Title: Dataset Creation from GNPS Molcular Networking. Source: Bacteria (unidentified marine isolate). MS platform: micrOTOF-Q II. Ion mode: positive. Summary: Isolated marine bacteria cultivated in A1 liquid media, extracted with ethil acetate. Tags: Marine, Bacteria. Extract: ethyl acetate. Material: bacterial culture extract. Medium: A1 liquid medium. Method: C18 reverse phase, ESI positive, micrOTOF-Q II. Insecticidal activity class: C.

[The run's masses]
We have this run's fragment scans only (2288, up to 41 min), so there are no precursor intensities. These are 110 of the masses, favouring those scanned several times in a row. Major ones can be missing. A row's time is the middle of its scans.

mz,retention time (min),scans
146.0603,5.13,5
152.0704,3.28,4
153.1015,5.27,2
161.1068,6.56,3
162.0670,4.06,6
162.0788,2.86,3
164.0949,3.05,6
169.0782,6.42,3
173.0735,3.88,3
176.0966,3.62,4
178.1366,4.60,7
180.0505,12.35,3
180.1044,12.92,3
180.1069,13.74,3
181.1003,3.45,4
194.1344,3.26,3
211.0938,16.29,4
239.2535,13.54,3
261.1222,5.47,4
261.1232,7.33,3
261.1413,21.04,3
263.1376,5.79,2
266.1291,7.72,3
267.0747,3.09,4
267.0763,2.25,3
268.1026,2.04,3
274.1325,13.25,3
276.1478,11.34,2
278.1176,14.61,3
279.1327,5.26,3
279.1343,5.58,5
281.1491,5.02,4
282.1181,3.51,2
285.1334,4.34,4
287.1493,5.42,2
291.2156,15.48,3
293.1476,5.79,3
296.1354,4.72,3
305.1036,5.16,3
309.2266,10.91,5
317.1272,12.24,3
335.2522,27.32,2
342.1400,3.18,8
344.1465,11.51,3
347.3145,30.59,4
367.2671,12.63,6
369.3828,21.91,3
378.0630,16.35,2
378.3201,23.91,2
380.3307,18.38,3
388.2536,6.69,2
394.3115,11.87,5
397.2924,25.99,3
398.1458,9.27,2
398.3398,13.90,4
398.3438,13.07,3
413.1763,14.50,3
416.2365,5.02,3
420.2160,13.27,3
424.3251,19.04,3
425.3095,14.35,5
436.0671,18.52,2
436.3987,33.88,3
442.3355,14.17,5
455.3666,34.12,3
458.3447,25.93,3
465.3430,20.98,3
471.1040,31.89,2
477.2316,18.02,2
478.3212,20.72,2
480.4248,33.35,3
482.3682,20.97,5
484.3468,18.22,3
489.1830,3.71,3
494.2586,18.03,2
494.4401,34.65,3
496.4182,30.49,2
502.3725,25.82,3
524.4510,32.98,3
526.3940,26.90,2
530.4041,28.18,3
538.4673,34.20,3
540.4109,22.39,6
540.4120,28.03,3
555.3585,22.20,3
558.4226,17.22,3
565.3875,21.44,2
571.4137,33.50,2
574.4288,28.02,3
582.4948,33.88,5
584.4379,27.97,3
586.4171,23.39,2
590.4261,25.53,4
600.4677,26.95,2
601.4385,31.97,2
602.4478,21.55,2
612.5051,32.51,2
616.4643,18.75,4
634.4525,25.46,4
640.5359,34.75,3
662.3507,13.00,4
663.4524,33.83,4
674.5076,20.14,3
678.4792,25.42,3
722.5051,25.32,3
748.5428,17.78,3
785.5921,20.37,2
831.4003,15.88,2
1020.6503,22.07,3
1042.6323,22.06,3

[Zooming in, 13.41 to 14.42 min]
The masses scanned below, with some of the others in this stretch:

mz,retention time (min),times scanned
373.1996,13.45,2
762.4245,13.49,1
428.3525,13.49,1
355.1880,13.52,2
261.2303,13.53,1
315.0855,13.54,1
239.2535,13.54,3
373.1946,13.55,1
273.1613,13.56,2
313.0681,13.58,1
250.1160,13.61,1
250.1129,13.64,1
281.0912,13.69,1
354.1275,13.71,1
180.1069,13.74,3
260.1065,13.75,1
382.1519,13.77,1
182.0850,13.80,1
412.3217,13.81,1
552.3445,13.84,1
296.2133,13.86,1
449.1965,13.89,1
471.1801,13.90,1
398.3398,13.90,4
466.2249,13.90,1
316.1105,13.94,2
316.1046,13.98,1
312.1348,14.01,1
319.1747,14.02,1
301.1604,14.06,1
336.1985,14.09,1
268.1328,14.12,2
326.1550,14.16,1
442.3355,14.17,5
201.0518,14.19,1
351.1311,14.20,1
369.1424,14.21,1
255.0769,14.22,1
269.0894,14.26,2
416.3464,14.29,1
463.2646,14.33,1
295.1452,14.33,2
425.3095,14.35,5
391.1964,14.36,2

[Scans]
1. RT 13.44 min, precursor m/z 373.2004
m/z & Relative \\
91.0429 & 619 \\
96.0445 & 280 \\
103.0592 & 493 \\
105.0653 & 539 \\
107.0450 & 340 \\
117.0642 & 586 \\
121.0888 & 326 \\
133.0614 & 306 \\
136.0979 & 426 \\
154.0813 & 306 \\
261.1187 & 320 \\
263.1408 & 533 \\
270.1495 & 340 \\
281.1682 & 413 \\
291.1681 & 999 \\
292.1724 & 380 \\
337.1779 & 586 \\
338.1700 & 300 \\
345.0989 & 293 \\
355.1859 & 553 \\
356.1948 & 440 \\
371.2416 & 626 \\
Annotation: Neutral losses: H2O to 355.1859, 2 H2O to 337.1779.

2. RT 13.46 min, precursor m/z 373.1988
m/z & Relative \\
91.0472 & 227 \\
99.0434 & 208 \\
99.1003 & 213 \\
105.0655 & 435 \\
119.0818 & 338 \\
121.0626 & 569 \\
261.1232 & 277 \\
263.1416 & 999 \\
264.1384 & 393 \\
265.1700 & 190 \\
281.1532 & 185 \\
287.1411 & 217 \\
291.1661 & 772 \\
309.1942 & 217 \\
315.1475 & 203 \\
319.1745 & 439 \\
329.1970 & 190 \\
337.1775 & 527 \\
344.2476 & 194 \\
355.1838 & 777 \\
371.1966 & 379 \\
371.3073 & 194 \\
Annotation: Neutral losses: H2O to 355.1838, 2 H2O to 337.1775.

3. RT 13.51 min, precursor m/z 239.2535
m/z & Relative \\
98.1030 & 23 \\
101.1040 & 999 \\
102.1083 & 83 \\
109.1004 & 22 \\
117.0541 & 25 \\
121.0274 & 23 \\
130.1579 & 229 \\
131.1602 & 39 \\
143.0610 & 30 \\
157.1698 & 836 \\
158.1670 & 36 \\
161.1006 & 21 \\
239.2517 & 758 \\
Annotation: No confident match or formula.

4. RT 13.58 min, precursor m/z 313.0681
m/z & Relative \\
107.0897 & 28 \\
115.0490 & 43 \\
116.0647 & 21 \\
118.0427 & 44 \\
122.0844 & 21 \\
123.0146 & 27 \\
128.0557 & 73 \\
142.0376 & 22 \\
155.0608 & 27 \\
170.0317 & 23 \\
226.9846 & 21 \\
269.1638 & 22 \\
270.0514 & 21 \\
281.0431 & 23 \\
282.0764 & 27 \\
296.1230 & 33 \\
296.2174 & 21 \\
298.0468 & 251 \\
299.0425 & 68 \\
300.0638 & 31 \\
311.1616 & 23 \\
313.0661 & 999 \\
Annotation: Tentative composition C17H13O6+. A better scan would help confirm this.

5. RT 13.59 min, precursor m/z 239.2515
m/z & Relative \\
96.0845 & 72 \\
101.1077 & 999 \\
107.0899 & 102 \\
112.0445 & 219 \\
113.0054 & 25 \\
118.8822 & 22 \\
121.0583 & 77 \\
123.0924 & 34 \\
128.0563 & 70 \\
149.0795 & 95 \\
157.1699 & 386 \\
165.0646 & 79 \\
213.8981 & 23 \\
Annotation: Unknown.

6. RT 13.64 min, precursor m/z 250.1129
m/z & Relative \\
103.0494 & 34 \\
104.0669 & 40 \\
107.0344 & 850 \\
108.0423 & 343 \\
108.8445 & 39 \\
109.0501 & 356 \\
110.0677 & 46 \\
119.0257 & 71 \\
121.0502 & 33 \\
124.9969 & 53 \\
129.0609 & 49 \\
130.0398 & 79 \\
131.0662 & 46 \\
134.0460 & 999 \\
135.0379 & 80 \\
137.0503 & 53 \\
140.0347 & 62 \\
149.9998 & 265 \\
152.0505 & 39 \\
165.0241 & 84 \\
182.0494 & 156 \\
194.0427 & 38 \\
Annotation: C11H16N5S+; most likely C11H15N5S as [M+H]+. No structure assigned. Confidence 0.84. Class: Imidazopyrimidines.
Annotated peaks:
107.0344 C4H3N4+ (loss of C7H13NS)
109.0501 C4H5N4+ (loss of C7H11NS)
130.0398 C7H4N3+ (loss of C4H12N2S)
134.0460 C5H4N5+ (loss of C6H12S)
165.0241 C6H5N4S+ (loss of C5H11N)
182.0494 C6H8N5S+ (loss of C5H8)
Possible structures for C11H15N5S [M+H]+ (probability):
N-(3-methylbut-2-enyl)-2-methylsulfanyl-7H-purin-6-amine, CSc1nc(NCC=C(C)C)c2[nH]cnc2n1, p=0.38
N-(3-methylbut-1-enyl)-2-methylsulfanyl-7H-purin-6-amine, CSc1nc(NC=CC(C)C)c2[nH]cnc2n1, p=0.07
N-(3-methylbut-3-enyl)-2-methylsulfanyl-7H-purin-6-amine, C=C(C)CCNc1nc(SC)nc2nc[nH]c12, p=0.04
2-methylsulfanyl-N-pent-1-enyl-7H-purin-6-amine, CCCC=CNc1nc(SC)nc2nc[nH]c12, p=0.03
none of these, p=0.48

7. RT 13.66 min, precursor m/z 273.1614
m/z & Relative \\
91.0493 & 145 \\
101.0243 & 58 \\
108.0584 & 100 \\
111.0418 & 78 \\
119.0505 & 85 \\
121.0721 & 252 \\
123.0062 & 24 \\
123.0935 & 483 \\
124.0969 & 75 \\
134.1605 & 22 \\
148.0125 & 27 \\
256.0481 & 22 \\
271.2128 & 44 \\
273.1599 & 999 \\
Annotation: Tentative composition C16H21N2O2+. A better scan would help confirm this.

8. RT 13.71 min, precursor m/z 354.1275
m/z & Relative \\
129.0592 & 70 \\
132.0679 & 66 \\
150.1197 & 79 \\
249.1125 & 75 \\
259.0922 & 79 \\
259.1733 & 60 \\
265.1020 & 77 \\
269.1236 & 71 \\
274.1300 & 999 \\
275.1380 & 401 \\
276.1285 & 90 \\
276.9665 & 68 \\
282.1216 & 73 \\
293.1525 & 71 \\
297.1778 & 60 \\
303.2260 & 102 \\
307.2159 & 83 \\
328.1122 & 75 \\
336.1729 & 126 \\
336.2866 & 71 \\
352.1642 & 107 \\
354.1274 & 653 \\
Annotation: Ranked ion formulas (unconfirmed): C19H20N3O2S+, score 0.29.

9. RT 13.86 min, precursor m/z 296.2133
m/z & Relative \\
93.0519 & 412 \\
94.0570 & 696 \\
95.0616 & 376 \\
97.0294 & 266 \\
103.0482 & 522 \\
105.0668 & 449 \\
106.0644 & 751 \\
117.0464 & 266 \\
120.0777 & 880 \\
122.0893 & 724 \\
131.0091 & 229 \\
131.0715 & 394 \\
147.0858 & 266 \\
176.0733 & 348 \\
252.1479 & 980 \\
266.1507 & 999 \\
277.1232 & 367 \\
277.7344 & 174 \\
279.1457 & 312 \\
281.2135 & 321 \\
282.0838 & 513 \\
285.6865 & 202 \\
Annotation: Small ions: 95.0616 C5H7N2+.

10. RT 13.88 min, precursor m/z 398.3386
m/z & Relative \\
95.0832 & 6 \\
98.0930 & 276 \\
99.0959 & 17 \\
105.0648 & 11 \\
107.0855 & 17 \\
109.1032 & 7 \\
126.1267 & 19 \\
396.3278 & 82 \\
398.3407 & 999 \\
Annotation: Composition C27H44NO+; not identified further.

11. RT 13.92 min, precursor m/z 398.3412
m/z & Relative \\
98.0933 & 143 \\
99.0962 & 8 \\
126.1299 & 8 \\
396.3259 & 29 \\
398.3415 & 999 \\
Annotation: Composition C27H44NO+; not identified further. A better scan would help confirm this.

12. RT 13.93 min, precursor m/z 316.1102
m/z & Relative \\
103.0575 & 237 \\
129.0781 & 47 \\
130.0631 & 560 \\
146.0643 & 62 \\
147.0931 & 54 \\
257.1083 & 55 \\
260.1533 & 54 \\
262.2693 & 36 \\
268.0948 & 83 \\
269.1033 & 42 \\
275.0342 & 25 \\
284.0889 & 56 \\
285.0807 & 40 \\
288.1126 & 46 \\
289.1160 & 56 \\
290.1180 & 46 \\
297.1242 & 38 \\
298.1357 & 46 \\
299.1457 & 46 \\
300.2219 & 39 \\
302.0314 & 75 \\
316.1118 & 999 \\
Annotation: Ranked ion formulas (unconfirmed): C16H18N3O2S+, score 0.13.

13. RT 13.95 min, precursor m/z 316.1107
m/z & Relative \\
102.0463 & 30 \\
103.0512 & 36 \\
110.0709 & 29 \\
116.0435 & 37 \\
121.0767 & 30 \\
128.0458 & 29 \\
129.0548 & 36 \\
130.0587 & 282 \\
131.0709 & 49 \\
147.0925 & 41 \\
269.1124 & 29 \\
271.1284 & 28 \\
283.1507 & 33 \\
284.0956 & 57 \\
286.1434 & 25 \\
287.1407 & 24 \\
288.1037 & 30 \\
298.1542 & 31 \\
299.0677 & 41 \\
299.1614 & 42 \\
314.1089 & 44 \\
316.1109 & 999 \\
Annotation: Ranked ion formulas (unconfirmed): C16H18N3O2S+, score 0.49.

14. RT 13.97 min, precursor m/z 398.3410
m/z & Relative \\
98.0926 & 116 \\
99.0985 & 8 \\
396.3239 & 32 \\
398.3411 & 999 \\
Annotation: Composition C27H44NO+; not identified further. A better scan would help confirm this.

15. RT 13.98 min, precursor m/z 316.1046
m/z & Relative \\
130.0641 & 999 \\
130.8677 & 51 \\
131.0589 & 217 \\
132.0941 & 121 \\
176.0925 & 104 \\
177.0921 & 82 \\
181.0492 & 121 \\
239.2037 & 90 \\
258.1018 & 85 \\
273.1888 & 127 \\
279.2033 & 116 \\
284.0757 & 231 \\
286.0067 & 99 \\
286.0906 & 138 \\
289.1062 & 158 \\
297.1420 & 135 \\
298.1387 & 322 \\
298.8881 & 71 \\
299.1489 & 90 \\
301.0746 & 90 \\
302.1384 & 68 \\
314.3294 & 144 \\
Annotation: Neutral losses: CH2O to 286.0906, CH4O to 284.0757.

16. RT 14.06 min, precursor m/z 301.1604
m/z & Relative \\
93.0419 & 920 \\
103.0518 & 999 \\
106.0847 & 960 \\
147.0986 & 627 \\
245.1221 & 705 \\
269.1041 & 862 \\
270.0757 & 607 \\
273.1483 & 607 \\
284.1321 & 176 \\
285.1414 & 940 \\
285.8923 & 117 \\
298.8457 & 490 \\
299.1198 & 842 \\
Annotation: Neutral losses: NH3 to 284.1321. Small ions: 106.0847 C4H12NO2+.

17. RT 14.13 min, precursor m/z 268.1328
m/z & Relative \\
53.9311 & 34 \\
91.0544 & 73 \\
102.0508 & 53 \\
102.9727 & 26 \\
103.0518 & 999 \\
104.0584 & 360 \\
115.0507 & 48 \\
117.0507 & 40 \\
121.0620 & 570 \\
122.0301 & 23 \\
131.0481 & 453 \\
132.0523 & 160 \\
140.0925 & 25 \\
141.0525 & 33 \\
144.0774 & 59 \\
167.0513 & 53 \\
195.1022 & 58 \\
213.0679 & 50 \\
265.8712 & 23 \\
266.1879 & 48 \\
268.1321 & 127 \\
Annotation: Ranked ion formulas (unconfirmed): C9H22N3O4S+, score 0.10.

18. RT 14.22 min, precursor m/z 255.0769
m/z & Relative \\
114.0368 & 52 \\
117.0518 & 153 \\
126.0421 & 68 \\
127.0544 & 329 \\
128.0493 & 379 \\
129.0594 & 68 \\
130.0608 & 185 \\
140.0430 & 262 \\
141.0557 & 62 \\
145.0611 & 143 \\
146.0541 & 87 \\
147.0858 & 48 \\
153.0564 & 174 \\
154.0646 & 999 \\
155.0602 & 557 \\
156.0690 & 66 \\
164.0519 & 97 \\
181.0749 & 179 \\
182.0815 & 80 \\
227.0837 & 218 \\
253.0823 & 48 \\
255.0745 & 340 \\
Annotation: Neutral losses: C2H2O3 to 181.0749.

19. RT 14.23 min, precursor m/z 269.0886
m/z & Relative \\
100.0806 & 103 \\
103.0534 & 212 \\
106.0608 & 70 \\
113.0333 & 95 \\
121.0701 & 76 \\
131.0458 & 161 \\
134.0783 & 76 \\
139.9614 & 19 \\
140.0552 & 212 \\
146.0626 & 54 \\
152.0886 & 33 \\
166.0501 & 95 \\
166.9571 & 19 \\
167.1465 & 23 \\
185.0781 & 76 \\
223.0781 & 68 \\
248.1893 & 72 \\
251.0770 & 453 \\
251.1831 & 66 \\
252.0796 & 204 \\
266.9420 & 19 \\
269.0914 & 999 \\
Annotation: Neutral losses: H2O to 251.0770. Ranked ion formulas (unconfirmed): C10H13N4O5+, score 0.48.

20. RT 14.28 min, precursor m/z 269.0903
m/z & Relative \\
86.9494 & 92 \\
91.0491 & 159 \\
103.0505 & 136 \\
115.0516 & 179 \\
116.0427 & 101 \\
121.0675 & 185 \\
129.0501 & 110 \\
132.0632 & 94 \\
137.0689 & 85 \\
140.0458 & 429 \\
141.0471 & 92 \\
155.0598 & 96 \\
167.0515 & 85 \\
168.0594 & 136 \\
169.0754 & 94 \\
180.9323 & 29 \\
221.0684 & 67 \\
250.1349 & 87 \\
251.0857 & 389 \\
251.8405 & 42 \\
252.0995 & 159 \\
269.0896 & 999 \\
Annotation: Composition C15H13N2O3+; not identified further. A better scan would help confirm this.

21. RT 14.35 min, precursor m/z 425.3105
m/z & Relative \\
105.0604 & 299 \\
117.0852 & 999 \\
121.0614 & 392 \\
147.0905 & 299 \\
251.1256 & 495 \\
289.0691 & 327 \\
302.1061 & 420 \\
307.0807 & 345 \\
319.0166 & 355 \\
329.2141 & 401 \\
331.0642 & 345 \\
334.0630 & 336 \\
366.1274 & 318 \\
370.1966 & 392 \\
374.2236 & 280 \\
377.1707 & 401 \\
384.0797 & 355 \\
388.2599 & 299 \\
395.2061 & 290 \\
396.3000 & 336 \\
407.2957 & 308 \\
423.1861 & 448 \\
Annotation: Neutral losses: H2O to 407.2957.

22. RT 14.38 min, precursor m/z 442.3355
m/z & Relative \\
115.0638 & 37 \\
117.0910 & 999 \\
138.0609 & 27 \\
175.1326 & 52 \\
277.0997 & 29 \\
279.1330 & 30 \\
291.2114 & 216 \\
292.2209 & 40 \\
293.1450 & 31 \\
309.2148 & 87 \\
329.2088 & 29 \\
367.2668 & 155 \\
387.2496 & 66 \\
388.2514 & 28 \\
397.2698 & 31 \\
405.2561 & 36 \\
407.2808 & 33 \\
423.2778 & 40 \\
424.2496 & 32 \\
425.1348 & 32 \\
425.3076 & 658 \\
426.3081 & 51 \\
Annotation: Tentative composition C21H48NO8+. The call may need more than this one scan. Confidence 0.68.
Annotated peaks:
117.0910 C6H13O2+
175.1326 C9H19O3+
367.2668 C18H39O7+ (loss of C3H9NO)
425.3076 C21H45O8+ (loss of NH3)
Possible structures for C21H44O8 [M+NH4]+ (probability):
CCCCCCCOCCOCCOCCOCCOCCOCCOCCO, p=0.30
CCC(C)CCCOCCOCCOCCOCCOCCOCCOCCO, p=0.04
none of these, p=0.66

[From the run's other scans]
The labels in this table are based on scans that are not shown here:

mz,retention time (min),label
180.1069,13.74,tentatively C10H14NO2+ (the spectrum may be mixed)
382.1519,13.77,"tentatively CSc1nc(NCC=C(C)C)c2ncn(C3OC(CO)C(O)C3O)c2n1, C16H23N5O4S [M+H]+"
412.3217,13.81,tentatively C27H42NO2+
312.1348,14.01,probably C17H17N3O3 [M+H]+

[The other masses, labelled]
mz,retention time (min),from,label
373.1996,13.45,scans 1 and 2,not assigned
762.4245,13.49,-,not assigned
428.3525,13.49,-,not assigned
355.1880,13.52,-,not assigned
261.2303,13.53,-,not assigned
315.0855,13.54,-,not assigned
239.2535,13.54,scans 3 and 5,not assigned
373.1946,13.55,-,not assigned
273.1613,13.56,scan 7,tentatively C16H21N2O2+
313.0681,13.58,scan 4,tentatively C17H13O6+
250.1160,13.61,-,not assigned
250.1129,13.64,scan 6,probably C11H15N5S [M+H]+
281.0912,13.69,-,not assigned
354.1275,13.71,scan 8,not assigned
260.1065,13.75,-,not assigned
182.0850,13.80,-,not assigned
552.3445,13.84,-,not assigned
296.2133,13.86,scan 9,not assigned
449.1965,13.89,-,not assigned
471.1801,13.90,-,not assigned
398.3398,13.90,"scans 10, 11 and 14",probably C27H44NO+
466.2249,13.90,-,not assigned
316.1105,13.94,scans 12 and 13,not assigned
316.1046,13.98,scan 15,not assigned
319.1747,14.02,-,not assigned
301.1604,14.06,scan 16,not assigned
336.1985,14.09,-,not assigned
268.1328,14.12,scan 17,not assigned
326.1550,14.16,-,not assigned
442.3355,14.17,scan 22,tentatively C21H48NO8+
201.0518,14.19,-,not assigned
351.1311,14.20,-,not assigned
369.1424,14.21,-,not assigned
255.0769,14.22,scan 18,not assigned
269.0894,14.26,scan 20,probably C15H13N2O3+
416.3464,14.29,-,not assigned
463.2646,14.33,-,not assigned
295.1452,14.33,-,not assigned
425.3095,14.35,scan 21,not assigned
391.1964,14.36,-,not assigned